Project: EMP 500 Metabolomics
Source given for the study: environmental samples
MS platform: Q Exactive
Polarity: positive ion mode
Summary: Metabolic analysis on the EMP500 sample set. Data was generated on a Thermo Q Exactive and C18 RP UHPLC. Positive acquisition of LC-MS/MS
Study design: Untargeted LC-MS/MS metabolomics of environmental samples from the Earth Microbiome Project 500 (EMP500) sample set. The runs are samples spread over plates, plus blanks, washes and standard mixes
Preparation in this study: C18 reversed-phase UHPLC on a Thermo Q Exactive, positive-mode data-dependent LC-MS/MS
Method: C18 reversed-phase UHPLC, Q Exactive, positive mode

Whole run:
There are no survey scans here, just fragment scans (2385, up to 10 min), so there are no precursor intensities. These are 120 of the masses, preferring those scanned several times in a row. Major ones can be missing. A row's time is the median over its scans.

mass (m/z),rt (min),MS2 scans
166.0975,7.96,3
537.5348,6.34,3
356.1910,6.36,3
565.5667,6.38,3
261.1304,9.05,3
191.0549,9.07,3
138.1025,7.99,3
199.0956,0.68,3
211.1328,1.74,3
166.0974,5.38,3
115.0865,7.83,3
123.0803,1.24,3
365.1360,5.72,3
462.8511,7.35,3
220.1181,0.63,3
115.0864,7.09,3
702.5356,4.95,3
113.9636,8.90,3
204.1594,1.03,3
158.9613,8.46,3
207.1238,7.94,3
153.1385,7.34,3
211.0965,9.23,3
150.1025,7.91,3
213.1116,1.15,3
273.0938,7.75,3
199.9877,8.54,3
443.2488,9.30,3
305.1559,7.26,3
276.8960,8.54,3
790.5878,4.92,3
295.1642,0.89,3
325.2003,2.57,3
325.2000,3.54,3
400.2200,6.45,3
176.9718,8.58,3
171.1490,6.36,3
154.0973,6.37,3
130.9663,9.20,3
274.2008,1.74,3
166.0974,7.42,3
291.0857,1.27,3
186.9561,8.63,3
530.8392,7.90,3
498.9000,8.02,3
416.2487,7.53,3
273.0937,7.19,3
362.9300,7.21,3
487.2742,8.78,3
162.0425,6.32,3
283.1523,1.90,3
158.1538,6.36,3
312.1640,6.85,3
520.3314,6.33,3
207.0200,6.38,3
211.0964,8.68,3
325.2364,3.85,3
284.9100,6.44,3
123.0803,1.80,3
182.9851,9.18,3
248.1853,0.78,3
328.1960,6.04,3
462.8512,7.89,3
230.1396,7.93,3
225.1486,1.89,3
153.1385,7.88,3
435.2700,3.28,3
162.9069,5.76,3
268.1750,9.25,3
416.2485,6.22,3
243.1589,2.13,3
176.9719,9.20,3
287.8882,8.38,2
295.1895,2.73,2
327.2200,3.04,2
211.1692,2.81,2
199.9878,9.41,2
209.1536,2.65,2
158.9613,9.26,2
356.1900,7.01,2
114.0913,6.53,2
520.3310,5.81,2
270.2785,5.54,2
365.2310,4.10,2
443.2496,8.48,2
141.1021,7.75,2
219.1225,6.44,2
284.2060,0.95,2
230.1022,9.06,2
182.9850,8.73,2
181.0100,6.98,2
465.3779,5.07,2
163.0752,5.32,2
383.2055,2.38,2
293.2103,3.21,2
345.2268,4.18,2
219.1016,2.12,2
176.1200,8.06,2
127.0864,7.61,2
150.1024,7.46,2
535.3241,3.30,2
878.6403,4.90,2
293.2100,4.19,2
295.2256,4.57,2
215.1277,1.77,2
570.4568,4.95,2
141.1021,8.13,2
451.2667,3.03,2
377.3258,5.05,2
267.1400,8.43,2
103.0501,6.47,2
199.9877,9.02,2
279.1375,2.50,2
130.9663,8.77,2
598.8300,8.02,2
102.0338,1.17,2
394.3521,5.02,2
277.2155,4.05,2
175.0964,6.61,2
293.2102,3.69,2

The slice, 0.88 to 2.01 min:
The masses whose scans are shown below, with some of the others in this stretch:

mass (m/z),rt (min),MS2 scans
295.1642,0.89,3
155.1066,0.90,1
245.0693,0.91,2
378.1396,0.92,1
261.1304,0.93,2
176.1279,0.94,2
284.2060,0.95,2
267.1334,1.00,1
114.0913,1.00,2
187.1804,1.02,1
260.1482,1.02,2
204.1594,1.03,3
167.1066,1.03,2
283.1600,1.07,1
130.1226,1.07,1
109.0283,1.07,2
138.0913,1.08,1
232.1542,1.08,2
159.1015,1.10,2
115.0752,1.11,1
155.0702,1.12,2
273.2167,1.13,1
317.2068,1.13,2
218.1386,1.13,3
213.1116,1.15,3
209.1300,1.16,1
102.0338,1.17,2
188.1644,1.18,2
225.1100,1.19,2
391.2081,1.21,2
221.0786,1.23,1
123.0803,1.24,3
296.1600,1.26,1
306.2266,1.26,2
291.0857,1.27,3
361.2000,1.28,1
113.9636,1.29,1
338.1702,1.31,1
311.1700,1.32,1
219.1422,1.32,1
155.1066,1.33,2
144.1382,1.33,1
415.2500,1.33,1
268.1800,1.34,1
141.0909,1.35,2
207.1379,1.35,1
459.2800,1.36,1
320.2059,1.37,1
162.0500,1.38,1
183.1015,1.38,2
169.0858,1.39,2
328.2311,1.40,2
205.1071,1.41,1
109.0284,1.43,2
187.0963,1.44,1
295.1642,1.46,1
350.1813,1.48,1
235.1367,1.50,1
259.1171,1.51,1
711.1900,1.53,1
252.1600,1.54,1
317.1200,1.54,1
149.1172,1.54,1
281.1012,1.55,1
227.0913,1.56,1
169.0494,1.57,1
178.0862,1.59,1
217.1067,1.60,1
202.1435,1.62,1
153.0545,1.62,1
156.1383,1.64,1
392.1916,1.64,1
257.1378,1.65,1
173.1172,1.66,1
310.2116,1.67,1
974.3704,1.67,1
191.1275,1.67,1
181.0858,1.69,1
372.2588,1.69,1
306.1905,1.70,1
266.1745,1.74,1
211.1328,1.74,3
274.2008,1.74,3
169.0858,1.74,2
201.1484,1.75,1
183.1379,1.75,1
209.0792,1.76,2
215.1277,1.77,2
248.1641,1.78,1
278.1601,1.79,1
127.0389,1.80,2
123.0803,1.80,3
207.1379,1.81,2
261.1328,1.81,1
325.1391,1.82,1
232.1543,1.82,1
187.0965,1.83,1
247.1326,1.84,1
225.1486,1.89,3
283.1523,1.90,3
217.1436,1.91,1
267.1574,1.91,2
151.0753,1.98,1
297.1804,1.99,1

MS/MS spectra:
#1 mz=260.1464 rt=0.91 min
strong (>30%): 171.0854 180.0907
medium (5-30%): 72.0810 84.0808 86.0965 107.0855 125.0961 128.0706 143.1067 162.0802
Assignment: Fragments with one fitting formula: 107.0855 C8H11+, 86.0965 C5H12N+, 84.0808 C5H10N+, 72.0810 C4H10N+. Commonly read as 86.0965 (leucine or isoleucine immonium), though other structures fit. Formula: undetermined. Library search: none.

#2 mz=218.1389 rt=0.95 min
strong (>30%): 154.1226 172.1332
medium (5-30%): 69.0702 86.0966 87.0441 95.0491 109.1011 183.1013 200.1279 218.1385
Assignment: Ion formula C10H20NO4+; adduct and structure open. Estimated probability 1.00. Class: Carboxylic acids and derivatives.
Annotated peaks: 69.0702 C5H9+ (loss of C5H11NO4) | 86.0966 C5H12N+ (loss of C5H8O4) | 87.0441 C4H7O2+ (loss of C6H13NO2) | 95.0491 C6H7O+ | 109.1011 C8H13+ (loss of C2H7NO4) | 154.1226 C9H16NO+ (loss of CH2O2 + H2O) | 172.1332 C9H18NO2+ (loss of CH2O2) | 183.1013 C10H15O3+ (loss of H2O + NH3) | 200.1279 C10H18NO3+ (loss of H2O) | 218.1385 C10H20NO4+ (precursor)

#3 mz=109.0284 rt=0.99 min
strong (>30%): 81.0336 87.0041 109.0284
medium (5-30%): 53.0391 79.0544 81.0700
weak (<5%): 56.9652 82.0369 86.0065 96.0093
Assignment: Ion formula C6H5O2+; adduct and structure open. Estimated probability 1.00.
Annotated peaks: 53.0391 C4H5+ (loss of C2O2) | 81.0336 C5H5O+ (loss of CO) | 109.0284 C6H5O2+ (precursor)
Chance of each structure: 1,4-benzoquinone, O=C1C=CC(=O)C=C1 as [M+H]+, p=0.27 | 5-Hydroxymethyl-2-furancarboxaldehyde, O=Cc1ccc(CO)o1 as [M+H-H2O]+, p=0.10 | 1,2-Benzoquinone, O=C1C=CC=CC1=O as [M+H]+, p=0.06 | not listed, p=0.57

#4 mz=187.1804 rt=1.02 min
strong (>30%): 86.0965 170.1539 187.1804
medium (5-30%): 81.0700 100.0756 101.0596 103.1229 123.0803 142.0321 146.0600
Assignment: Ion C10H23N2O+, likely [M+H]+ of C10H22N2O; structure open. Estimated probability 0.90. Class: Carboximidic acids and derivatives.
Annotated peaks: 81.0700 C6H9+ | 86.0965 C5H12N+ (loss of C5H11NO) | 100.0756 C5H10NO+ (loss of C5H13N) | 103.1229 C5H15N2+ (loss of C5H8O) | 170.1539 C10H20NO+ (loss of NH3) | 187.1804 C10H23N2O+ (precursor)

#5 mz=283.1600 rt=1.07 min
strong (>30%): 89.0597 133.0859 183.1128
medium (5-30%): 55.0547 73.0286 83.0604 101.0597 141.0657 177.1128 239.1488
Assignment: Fragments with one fitting formula: 83.0604 C4H7N2+, 73.0286 C3H5O2+, 55.0547 C4H7+. Formula: undetermined. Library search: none.

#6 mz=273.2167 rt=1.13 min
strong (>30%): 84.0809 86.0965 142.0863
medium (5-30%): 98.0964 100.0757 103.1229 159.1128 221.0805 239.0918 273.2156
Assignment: Ion C14H29N2O3+, likely [M+H]+ of C14H28N2O3; structure open. Estimated probability 0.86.
Annotated peaks: 84.0809 C5H10N+ (loss of C9H19NO3) | 86.0965 C5H12N+ (loss of C9H17NO3) | 98.0964 C6H12N+ (loss of C8H17NO3) | 100.0757 C5H10NO+ (loss of C9H19NO2) | 103.1229 C5H15N2+ (loss of C9H14O3) | 142.0863 C7H12NO2+ (loss of C7H17NO) | 159.1128 C7H15N2O2+ (loss of C7H14O) | 273.2156 C14H29N2O3+ (precursor)

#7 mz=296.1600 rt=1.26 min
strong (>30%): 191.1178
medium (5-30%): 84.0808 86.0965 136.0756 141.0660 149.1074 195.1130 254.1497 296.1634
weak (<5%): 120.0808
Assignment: Tentative composition C14H22N3O4+. Estimated probability 0.80.
Annotated peaks: 84.0808 C5H10N+ | 86.0965 C5H12N+ | 120.0808 C8H10N+ (loss of C6H12N2O4) | 136.0756 C8H10NO+ (loss of C6H12N2O3) | 141.0660 C6H9N2O2+ (loss of C8H13NO2) | 149.1074 C9H13N2+ (loss of C5H9NO4) | 191.1178 C11H15N2O+ (loss of C3H7NO3) | 195.1130 C10H15N2O2+ (loss of C4H7NO2) | 254.1497 C12H20N3O3+ (loss of C2H2O) | 296.1634 C14H22N3O4+ (precursor)

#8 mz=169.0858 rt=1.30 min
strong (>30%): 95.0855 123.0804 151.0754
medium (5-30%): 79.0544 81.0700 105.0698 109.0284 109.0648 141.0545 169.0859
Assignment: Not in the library, but it fragments like Terrein (CCCC1CC(=O)C(=O)C1=O) offset by +14.0157 = +CH2. (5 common, 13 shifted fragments) So [M+H]+ of C9H12O3. The link is tentative.
Annotated peaks: 79.0544 C6H7+ (loss of C3H6O3) | 81.0700 C6H9+ (loss of C3H4O3) | 95.0855 C7H11+ (loss of C2H2O3) | 105.0698 C8H9+ (loss of CH2O2 + H2O) | 109.0284 C6H5O2+ (loss of C3H8O) | 109.0648 C7H9O+ (loss of C2H4O2) | 123.0804 C8H11O+ (loss of CH2O2) | 151.0754 C9H11O2+ (loss of H2O) | 169.0859 C9H13O3+ (precursor)

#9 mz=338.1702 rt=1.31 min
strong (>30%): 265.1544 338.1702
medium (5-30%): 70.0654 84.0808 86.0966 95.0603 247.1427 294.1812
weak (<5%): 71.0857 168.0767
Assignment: Tentative composition C16H24N3O5+. Estimated probability 0.66.
Annotated peaks: 70.0654 C4H8N+ | 71.0857 C5H11+ | 84.0808 C5H10N+ | 86.0966 C5H12N+ | 95.0603 C5H7N2+ | 168.0767 C7H10N3O2+ (loss of C9H14O3) | 247.1427 C14H19N2O2+ (loss of C2H5NO3) | 265.1544 C14H21N2O3+ (loss of C2H3NO2) | 294.1812 C15H24N3O3+ (loss of CO2) | 338.1702 C16H24N3O5+ (precursor)

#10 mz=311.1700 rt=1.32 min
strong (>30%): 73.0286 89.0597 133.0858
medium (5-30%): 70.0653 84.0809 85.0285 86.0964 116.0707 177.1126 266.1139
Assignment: Fragments with one fitting formula: 116.0707 C5H10NO2+, 89.0597 C4H9O2+, 86.0964 C5H12N+, 85.0285 C4H5O2+, 84.0809 C5H10N+, 73.0286 C3H5O2+, 70.0653 C4H8N+. Commonly read as 89.0597 (polyethylene glycol unit), though other structures fit. Formula: undetermined. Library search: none.

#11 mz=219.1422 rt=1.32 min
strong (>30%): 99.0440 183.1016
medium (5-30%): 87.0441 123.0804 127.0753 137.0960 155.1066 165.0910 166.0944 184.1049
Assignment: Ion C10H20NO4+, likely [M+NH4]+ of C10H16O4; structure open. What was isolated is the M+1 isotope of that ion. Estimated probability 0.92.

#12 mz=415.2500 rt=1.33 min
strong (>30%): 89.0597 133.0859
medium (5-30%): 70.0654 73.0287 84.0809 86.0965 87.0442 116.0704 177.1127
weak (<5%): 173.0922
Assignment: Fragments with one fitting formula: 116.0704 C5H10NO2+, 89.0597 C4H9O2+, 87.0442 C4H7O2+, 86.0965 C5H12N+, 84.0809 C5H10N+, 73.0287 C3H5O2+, 70.0654 C4H8N+. Commonly read as 89.0597 (polyethylene glycol unit), though other structures fit. Formula: undetermined. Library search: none.

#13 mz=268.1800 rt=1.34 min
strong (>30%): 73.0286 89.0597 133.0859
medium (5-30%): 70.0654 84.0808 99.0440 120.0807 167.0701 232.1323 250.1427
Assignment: Fragments with one fitting formula: 120.0807 C8H10N+, 89.0597 C4H9O2+, 84.0808 C5H10N+, 70.0654 C4H8N+. Commonly read as 89.0597 (polyethylene glycol unit), 70.0654 (proline immonium), though other structures fit. Formula: undetermined. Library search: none.

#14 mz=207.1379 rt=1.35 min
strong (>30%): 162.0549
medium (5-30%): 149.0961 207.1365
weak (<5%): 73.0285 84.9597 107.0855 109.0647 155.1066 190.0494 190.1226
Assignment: Ion formula C13H19O2+; adduct and structure open. Much of the strong signal is not assigned to this ion.

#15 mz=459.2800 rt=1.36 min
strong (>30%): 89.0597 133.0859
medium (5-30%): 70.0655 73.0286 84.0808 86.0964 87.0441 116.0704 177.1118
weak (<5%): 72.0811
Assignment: Tentatively decaethylene glycol, OCCOCCOCCOCCOCCOCCOCCOCCOCCOCCO (C20H42O11, [M+H]+). Estimated probability 0.65. Class: Organooxygen compounds.
Annotated peaks: 73.0286 C3H5O2+ | 87.0441 C4H7O2+ | 89.0597 C4H9O2+ | 133.0859 C6H13O3+ | 177.1118 C8H17O4+
Chance of each structure for C20H42O11 [M+H]+: decaethylene glycol, OCCOCCOCCOCCOCCOCCOCCOCCOCCOCCO, p=0.65 | not listed, p=0.35

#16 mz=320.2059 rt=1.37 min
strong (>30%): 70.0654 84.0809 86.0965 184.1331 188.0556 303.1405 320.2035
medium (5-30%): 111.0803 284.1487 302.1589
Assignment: Tentative composition C15H30NO6+. This scan alone may not settle the call. Estimated probability 0.74.
Annotated peaks: 111.0803 C7H11O+ | 184.1331 C10H18NO2+ (loss of C5H12O4) | 320.2035 C15H30NO6+ (precursor)

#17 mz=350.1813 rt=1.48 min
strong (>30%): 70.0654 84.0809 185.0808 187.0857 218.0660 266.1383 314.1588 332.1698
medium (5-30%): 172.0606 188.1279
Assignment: Ion C15H28NO8+, likely [M+H]+ of C15H27NO8; structure open. Estimated probability 0.97.
Annotated peaks: 70.0654 C4H8N+ | 84.0809 C5H10N+ | 172.0606 C7H10NO4+ (loss of C8H18O4) | 185.0808 C9H13O4+ (loss of C6H15NO4) | 188.1279 C9H18NO3+ (loss of C6H10O5) | 218.0660 C8H12NO6+ (loss of C7H16O2) | 266.1383 C14H20NO4+ | 314.1588 C15H24NO6+ (loss of 2 H2O) | 332.1698 C15H26NO7+ (loss of H2O)

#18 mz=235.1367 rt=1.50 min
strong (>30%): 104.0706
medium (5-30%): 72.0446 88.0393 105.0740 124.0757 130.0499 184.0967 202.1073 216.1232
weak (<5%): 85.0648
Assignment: Tentatively Methyl pantothenate, COC(=O)CCNC(=O)C(O)C(C)(C)CO (C10H19NO5, [M+H]+). Estimated probability 0.59. Class: Carboxylic acids and derivatives. What was isolated is the M+1 isotope of that ion.

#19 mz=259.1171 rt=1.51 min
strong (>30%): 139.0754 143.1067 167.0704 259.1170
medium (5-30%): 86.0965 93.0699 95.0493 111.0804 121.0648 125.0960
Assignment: C12H19O6+ fits the precursor's mass; [M+H]+ of C12H18O6. Structure not assigned.
Annotated peaks: 93.0699 C7H9+ (loss of C5H10O6) | 95.0493 C6H7O+ (loss of C6H12O5) | 111.0804 C7H11O+ (loss of C5H8O5) | 121.0648 C8H9O+ (loss of C4H10O5) | 125.0960 C8H13O+ (loss of C4H6O5) | 139.0754 C8H11O2+ (loss of C4H8O4) | 143.1067 C8H15O2+ (loss of C4H4O4) | 167.0704 C9H11O3+ (loss of C3H8O3) | 259.1170 C12H19O6+ (precursor)

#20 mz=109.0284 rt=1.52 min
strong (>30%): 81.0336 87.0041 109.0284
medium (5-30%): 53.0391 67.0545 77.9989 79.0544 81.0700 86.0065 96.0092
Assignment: Ion formula C6H5O2+; adduct and structure open. May be an in-source fragment. Estimated probability 0.96.
Annotated peaks: 53.0391 C4H5+ (loss of C2O2) | 81.0336 C5H5O+ (loss of CO) | 109.0284 C6H5O2+ (precursor)

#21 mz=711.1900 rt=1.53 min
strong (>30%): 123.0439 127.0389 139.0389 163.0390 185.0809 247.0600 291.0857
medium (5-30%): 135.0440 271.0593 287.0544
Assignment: Ion C35H35O16+, likely [M+H]+ of C35H34O16; structure open. Estimated probability 0.97. Class: Flavonoids.
Annotated peaks: 123.0439 C7H7O2+ | 127.0389 C6H7O3+ | 135.0440 C8H7O2+ | 139.0389 C7H7O3+ | 163.0390 C9H7O3+ | 185.0809 C9H13O4+ | 247.0600 C13H11O5+ | 271.0593 C15H11O5+ | 287.0544 C15H11O6+ | 291.0857 C15H15O6+
Chance of each structure for C35H34O16 [M+H]+: Oc1cc(O)c2c(c1)OC(c1ccc(O)c(O)c1)C(OC1OCC(O)C(O)C1O)C2c1c(O)cc(O)c2c1OC(c1ccc(O)c(O)c1)C(O)C2 (in silico), p=0.16 | Oc1cc(O)c2c(c1)OC(c1ccc(O)c(O)c1)C(O)C2c1c(OC2OCC(O)C(O)C2O)cc(O)c2c1OC(c1ccc(O)c(O)c1)C(O)C2, p=0.06 | not listed, p=0.78

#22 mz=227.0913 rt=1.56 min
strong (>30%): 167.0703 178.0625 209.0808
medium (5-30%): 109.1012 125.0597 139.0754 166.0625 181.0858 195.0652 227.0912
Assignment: Ion formula C11H15O5+; adduct and structure open. Estimated probability 1.00.
Annotated peaks: 109.1012 C8H13+ (loss of C3H2O5) | 125.0597 C7H9O2+ (loss of C4H6O3) | 139.0754 C8H11O2+ (loss of C3H4O3) | 166.0625 C9H10O3+• | 167.0703 C9H11O3+ (loss of C2H4O2) | 178.0625 C10H10O3+• | 181.0858 C10H13O3+ (loss of CH2O2) | 195.0652 C10H11O4+ (loss of CH4O) | 209.0808 C11H13O4+ (loss of H2O) | 227.0912 C11H15O5+ (precursor)

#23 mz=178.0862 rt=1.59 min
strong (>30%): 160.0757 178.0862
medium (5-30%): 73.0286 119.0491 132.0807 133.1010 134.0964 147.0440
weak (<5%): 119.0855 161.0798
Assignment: Ion C10H12NO2+, likely [M+H]+ of C10H11NO2; structure open. Estimated probability 0.84.
Annotated peaks: 73.0286 C3H5O2+ (loss of C7H7N) | 119.0491 C8H7O+ (loss of C2H5NO) | 119.0855 C9H11+ (loss of CHNO2) | 132.0807 C9H10N+ (loss of CH2O2) | 134.0964 C9H12N+ (loss of CO2) | 147.0440 C9H7O2+ (loss of CH5N) | 160.0757 C10H10NO+ (loss of H2O) | 178.0862 C10H12NO2+ (precursor)
Chance of each structure for C10H11NO2 [M+H]+: CN1CC23CC1C=CC2=CC(=O)O3, p=0.06 | 3-(methylaminomethyl)-3H-2-benzofuran-1-one, CNCC1OC(=O)c2ccccc21, p=0.06 | not listed, p=0.88

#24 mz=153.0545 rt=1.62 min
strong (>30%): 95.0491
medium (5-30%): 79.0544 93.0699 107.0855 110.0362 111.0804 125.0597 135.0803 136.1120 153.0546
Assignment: Ion formula C8H9O3+; adduct and structure open. May be an in-source fragment. Estimated probability 1.00.
Annotated peaks: 79.0544 C6H7+ (loss of C2H2O3) | 95.0491 C6H7O+ (loss of C2H2O2) | 125.0597 C7H9O2+ (loss of CO) | 153.0546 C8H9O3+ (precursor)

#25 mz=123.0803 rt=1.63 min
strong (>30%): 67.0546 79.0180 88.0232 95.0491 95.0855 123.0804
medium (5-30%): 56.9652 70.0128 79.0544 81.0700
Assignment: Ion C8H11O+, likely [M+H]+ of C8H10O; structure open. Estimated probability 0.93.
Annotated peaks: 67.0546 C5H7+ (loss of C3H4O) | 79.0180 C5H3O+ (loss of C3H8) | 79.0544 C6H7+ (loss of C2H4O) | 81.0700 C6H9+ (loss of C2H2O) | 95.0491 C6H7O+ (loss of C2H4) | 95.0855 C7H11+ (loss of CO) | 123.0804 C8H11O+ (precursor)

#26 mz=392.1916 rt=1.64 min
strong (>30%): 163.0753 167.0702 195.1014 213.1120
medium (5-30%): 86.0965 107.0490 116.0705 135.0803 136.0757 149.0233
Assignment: Ion formula C17H30NO9+; adduct and structure open. Estimated probability 1.00. Class: Organooxygen compounds.
Annotated peaks: 107.0490 C7H7O+ | 135.0803 C9H11O+ | 149.0233 C8H5O3+ | 163.0753 C10H11O2+ | 167.0702 C9H11O3+ | 195.1014 C11H15O3+ (loss of C6H15NO6) | 213.1120 C11H17O4+ (loss of C6H13NO5)

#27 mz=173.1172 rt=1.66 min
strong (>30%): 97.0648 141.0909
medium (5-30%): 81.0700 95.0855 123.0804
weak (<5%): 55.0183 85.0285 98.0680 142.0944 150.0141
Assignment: Ion formula C9H17O3+; adduct and structure open. Estimated probability 1.00.
Annotated peaks: 81.0700 C6H9+ (loss of C3H8O3) | 95.0855 C7H11+ (loss of C2H6O3) | 97.0648 C6H9O+ (loss of C3H8O2) | 123.0804 C8H11O+ | 141.0909 C8H13O2+ (loss of CH4O)

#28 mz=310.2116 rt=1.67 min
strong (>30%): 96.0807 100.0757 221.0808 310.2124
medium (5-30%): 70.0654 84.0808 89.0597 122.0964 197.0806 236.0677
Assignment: Fragments with one fitting formula: 122.0964 C8H12N+, 96.0807 C6H10N+, 89.0597 C4H9O2+, 84.0808 C5H10N+, 70.0654 C4H8N+. Formula: undetermined. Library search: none.

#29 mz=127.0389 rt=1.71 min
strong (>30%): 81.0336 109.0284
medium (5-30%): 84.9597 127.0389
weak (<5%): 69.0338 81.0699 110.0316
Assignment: Ion formula C6H7O3+; adduct and structure open. Estimated probability 1.00.
Annotated peaks: 69.0338 C4H5O+ (loss of C2H2O2) | 81.0336 C5H5O+ (loss of CH2O2) | 109.0284 C6H5O2+ (loss of H2O) | 127.0389 C6H7O3+ (precursor)

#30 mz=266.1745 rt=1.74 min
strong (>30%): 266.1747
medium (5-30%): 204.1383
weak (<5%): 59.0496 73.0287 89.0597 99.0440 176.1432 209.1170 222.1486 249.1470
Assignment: Ion formula C15H24NO3+; adduct and structure open. Estimated probability 0.99.
Annotated peaks: 59.0496 C3H7O+ | 73.0287 C3H5O2+ (loss of C12H19NO) | 99.0440 C5H7O2+ (loss of C10H17NO) | 176.1432 C12H18N+ (loss of C3H6O3) | 204.1383 C13H18NO+ (loss of C2H6O2) | 209.1170 C12H17O3+ (loss of C3H7N) | 222.1486 C13H20NO2+ (loss of C2H4O) | 249.1470 C15H21O3+ (loss of NH3) | 266.1747 C15H24NO3+ (precursor)

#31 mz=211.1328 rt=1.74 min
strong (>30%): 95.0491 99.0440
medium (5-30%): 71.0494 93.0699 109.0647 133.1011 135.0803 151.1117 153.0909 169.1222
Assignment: Ion formula C12H19O3+; adduct and structure open. Estimated probability 1.00.
Annotated peaks: 71.0494 C4H7O+ (loss of C8H12O2) | 93.0699 C7H9+ (loss of C5H10O3) | 95.0491 C6H7O+ (loss of C6H12O2) | 99.0440 C5H7O2+ (loss of C7H12O) | 109.0647 C7H9O+ (loss of C5H10O2) | 133.1011 C10H13+ (loss of C2H6O3) | 135.0803 C9H11O+ (loss of C3H8O2) | 151.1117 C10H15O+ (loss of C2H4O2) | 153.0909 C9H13O2+ (loss of C3H6O) | 169.1222 C10H17O2+ (loss of C2H2O)

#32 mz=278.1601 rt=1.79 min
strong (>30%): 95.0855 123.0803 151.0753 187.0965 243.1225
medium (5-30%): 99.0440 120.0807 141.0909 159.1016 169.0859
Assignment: Ion formula C12H24NO6+; adduct and structure open. Estimated probability 0.98.
Annotated peaks: 95.0855 C7H11+ (loss of C5H13NO6) | 99.0440 C5H7O2+ (loss of C7H17NO4) | 123.0803 C8H11O+ | 141.0909 C8H13O2+ (loss of C4H11NO4) | 151.0753 C9H11O2+ | 159.1016 C8H15O3+ (loss of C4H9NO3) | 169.0859 C9H13O3+ | 187.0965 C9H15O4+ (loss of C3H9NO2) | 243.1225 C12H19O5+ (loss of H2O + NH3)

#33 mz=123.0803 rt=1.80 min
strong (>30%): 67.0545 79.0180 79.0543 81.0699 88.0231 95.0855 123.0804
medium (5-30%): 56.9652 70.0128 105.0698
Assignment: Ion formula C8H11O+; adduct and structure open. Estimated probability 1.00.
Annotated peaks: 67.0545 C5H7+ (loss of C3H4O) | 79.0180 C5H3O+ (loss of C3H8) | 79.0543 C6H7+ (loss of C2H4O) | 81.0699 C6H9+ (loss of C2H2O) | 95.0855 C7H11+ (loss of CO) | 105.0698 C8H9+ (loss of H2O) | 123.0804 C8H11O+ (precursor)

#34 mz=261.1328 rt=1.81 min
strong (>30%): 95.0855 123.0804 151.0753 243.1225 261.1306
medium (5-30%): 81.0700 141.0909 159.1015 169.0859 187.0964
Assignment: Ion C12H21O6+, likely [M+H]+ of C12H20O6; structure open. Estimated probability 0.81.
Annotated peaks: 81.0700 C6H9+ (loss of C6H12O6) | 95.0855 C7H11+ (loss of C5H10O6) | 123.0804 C8H11O+ (loss of C4H10O5) | 141.0909 C8H13O2+ (loss of C4H8O4) | 151.0753 C9H11O2+ | 159.1015 C8H15O3+ (loss of C4H6O3) | 169.0859 C9H13O3+ (loss of C3H8O3) | 187.0964 C9H15O4+ (loss of C3H6O2) | 243.1225 C12H19O5+ (loss of H2O) | 261.1306 C12H21O6+ (precursor)

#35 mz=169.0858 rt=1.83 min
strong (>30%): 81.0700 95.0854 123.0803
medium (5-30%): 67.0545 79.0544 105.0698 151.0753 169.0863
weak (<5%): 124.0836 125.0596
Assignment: Ion formula C9H13O3+; adduct and structure open. Estimated probability 1.00.
Annotated peaks: 67.0545 C5H7+ (loss of C4H6O3) | 79.0544 C6H7+ (loss of C3H6O3) | 81.0700 C6H9+ (loss of C3H4O3) | 95.0854 C7H11+ (loss of C2H2O3) | 105.0698 C8H9+ (loss of CH2O2 + H2O) | 123.0803 C8H11O+ (loss of CH2O2) | 125.0596 C7H9O2+ (loss of C2H4O) | 151.0753 C9H11O2+ (loss of H2O) | 169.0863 C9H13O3+ (precursor)

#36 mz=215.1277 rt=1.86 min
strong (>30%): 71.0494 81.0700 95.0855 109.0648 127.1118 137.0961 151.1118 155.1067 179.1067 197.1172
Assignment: Ion formula C11H19O4+; adduct and structure open. May be an in-source fragment. Estimated probability 1.00.
Annotated peaks: 71.0494 C4H7O+ (loss of C7H12O3) | 81.0700 C6H9+ (loss of C5H10O4) | 95.0855 C7H11+ (loss of C4H8O4) | 109.0648 C7H9O+ (loss of C4H10O3) | 127.1118 C8H15O+ (loss of C3H4O3) | 137.0961 C9H13O+ (loss of C2H6O3) | 151.1118 C10H15O+ (loss of CH2O2 + H2O) | 155.1067 C9H15O2+ (loss of C2H4O2) | 179.1067 C11H15O2+ (loss of 2 H2O) | 197.1172 C11H17O3+ (loss of H2O)

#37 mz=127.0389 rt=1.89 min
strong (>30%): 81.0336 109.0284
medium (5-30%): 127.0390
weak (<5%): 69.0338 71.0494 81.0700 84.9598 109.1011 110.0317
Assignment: Ion formula C6H7O3+; adduct and structure open. Estimated probability 1.00.
Annotated peaks: 69.0338 C4H5O+ (loss of C2H2O2) | 81.0336 C5H5O+ (loss of CH2O2) | 109.0284 C6H5O2+ (loss of H2O) | 127.0390 C6H7O3+ (precursor)

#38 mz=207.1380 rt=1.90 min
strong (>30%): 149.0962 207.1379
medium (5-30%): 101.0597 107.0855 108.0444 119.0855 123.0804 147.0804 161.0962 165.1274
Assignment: Ion formula C13H19O2+; adduct and structure open. Estimated probability 1.00.
Annotated peaks: 101.0597 C5H9O2+ (loss of C8H10) | 107.0855 C8H11+ (loss of C5H8O2) | 119.0855 C9H11+ (loss of C4H8O2) | 123.0804 C8H11O+ (loss of C5H8O) | 147.0804 C10H11O+ (loss of C3H8O) | 149.0962 C10H13O+ (loss of C3H6O) | 161.0962 C11H13O+ (loss of C2H6O) | 165.1274 C11H17O+ (loss of C2H2O) | 207.1379 C13H19O2+ (precursor)

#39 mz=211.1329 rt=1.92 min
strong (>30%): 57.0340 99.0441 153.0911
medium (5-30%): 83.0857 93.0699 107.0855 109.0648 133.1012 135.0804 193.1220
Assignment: Ion formula C12H19O3+; adduct and structure open. Estimated probability 1.00.
Annotated peaks: 57.0340 C3H5O+ (loss of C9H14O2) | 83.0857 C6H11+ (loss of C6H8O3) | 93.0699 C7H9+ (loss of C5H10O3) | 99.0441 C5H7O2+ (loss of C7H12O) | 107.0855 C8H11+ (loss of C4H8O3) | 109.0648 C7H9O+ (loss of C5H10O2) | 133.1012 C10H13+ (loss of C2H6O3) | 135.0804 C9H11O+ (loss of C3H8O2) | 153.0911 C9H13O2+ (loss of C3H6O) | 193.1220 C12H17O2+ (loss of H2O)

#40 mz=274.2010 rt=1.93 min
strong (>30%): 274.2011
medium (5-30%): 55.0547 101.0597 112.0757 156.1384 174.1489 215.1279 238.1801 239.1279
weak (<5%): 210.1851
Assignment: Tentative composition C14H28NO4+. Estimated probability 0.63.
Annotated peaks: 55.0547 C4H7+ | 101.0597 C5H9O2+ (loss of C9H19NO2) | 112.0757 C6H10NO+ (loss of C8H18O3) | 156.1384 C9H18NO+ (loss of C5H10O3) | 174.1489 C9H20NO2+ (loss of C5H8O2) | 210.1851 C13H24NO+ (loss of CH2O2 + H2O) | 215.1279 C11H19O4+ (loss of C3H9N) | 238.1801 C14H24NO2+ (loss of 2 H2O) | 274.2011 C14H28NO4+ (precursor)

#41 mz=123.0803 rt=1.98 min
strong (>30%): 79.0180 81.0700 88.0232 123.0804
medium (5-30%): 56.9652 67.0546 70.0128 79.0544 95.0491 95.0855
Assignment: Ion C8H11O+, likely [M+H]+ of C8H10O; structure open. Estimated probability 0.97.
Annotated peaks: 67.0546 C5H7+ (loss of C3H4O) | 79.0180 C5H3O+ (loss of C3H8) | 79.0544 C6H7+ (loss of C2H4O) | 81.0700 C6H9+ (loss of C2H2O) | 95.0491 C6H7O+ (loss of C2H4) | 95.0855 C7H11+ (loss of CO) | 123.0804 C8H11O+ (precursor)

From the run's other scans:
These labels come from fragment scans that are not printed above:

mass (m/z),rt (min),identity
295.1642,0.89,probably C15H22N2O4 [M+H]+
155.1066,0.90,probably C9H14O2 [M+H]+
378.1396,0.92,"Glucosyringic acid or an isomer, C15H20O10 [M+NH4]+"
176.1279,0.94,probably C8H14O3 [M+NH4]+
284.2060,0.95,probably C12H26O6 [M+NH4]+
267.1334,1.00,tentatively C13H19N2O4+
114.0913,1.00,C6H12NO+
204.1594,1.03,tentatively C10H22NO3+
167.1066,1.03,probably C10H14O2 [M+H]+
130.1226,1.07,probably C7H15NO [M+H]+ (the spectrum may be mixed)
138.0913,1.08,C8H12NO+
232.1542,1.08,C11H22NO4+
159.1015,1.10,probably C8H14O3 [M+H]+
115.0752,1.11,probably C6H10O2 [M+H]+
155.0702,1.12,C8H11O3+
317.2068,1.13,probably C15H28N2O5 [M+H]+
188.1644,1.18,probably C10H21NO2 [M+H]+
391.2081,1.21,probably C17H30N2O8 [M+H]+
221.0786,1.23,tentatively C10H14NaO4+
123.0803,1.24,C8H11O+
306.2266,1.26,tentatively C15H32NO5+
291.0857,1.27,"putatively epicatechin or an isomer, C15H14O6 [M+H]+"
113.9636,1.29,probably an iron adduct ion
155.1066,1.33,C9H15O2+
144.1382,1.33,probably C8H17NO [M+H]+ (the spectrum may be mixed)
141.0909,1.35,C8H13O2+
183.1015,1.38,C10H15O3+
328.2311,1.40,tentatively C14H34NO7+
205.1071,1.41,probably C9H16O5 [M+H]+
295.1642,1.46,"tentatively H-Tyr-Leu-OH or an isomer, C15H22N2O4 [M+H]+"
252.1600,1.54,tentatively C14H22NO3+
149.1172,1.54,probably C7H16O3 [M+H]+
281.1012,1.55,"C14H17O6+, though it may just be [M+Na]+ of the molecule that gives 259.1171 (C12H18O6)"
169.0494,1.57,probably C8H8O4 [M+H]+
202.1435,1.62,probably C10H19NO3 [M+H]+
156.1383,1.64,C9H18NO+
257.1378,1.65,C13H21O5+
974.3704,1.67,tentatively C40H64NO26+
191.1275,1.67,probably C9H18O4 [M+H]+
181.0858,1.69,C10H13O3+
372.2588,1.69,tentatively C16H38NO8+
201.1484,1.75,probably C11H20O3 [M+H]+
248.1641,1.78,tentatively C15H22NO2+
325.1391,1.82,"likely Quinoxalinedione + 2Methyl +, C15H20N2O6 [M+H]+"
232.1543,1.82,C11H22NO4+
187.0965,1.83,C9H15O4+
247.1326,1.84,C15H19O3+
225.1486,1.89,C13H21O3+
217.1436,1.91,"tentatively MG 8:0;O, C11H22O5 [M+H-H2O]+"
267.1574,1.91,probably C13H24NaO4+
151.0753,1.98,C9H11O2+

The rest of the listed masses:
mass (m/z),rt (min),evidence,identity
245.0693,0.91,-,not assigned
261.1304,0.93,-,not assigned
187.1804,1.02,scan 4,probably C10H22N2O [M+H]+
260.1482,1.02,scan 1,not assigned
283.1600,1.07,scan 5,not assigned
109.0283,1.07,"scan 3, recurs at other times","C6H5O2+ (perhaps background, or a peak's tail)"
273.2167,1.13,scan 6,probably C14H28N2O3 [M+H]+
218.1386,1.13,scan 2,C10H20NO4+
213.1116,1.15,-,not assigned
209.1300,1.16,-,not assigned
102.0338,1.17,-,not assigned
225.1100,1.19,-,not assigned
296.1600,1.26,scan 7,tentatively C14H22N3O4+
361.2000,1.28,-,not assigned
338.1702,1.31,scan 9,tentatively C16H24N3O5+
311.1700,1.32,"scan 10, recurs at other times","not assigned (perhaps background, or a peak's tail)"
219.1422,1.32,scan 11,perhaps an isotope peak of C10H20NO4+
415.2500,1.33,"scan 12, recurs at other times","not assigned (perhaps background, or a peak's tail)"
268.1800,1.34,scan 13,not assigned
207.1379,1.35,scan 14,probably C13H19O2+ (the spectrum may be mixed)
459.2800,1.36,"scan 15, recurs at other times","tentatively decaethylene glycol, C20H42O11 [M+H]+, usually a lab contaminant (perhaps background, or a peak's tail)"
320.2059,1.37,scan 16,tentatively C15H30NO6+
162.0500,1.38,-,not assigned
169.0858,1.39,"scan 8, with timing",probably [M+H-2H2O]+ of the molecule that gives 205.1071 (C9H16O5)
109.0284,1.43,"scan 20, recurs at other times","C6H5O2+ (perhaps background, or a peak's tail)"
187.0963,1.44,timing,probably [M+H-H2O]+ of the molecule that gives 205.1071 (C9H16O5)
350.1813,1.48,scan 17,probably C15H27NO8 [M+H]+
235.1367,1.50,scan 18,perhaps an isotope peak of C10H20NO5+
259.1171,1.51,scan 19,probably C12H18O6 [M+H]+
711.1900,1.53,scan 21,probably C35H34O16 [M+H]+
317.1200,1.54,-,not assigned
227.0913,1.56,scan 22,C11H15O5+
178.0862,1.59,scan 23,probably C10H11NO2 [M+H]+
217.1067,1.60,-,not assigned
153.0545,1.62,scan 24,C8H9O3+
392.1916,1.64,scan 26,C17H30NO9+
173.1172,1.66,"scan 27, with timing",probably [M+H-H2O]+ of the molecule that gives 191.1275 (C9H18O4)
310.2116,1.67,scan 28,not assigned
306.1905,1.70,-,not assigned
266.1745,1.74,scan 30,C15H24NO3+
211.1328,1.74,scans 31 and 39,C12H19O3+
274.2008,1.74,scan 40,tentatively C14H28NO4+
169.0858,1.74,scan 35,C9H13O3+
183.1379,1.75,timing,probably [M+H-H2O]+ of the molecule that gives 201.1484 (C11H20O3)
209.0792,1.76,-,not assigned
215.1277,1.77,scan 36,C11H19O4+
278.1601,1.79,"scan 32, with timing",probably [M+NH4]+ of the molecule that gives 261.1328 (C12H20O6)
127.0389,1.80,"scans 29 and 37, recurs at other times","C6H7O3+ (perhaps background, or a peak's tail)"
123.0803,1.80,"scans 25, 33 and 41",probably C8H10O [M+H]+
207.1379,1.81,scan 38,C13H19O2+
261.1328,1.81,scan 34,probably C12H20O6 [M+H]+
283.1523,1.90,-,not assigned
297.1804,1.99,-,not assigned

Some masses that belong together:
- At 1.41 min, 3 masses probably come from one molecule, C9H16O5: 205.1071 [M+H]+, 187.0963 [M+H-H2O]+ and 169.0858 [M+H-2H2O]+.
- At 1.67 min, 2 masses probably come from one molecule, C9H18O4: 191.1275 [M+H]+ and 173.1172 [M+H-H2O]+.
- At 1.75 min, 2 masses probably come from one molecule, C11H20O3: 201.1484 [M+H]+ and 183.1379 [M+H-H2O]+.
- At 1.81 min, 2 masses probably come from one molecule, C12H20O6: 261.1328 [M+H]+ and 278.1601 [M+NH4]+.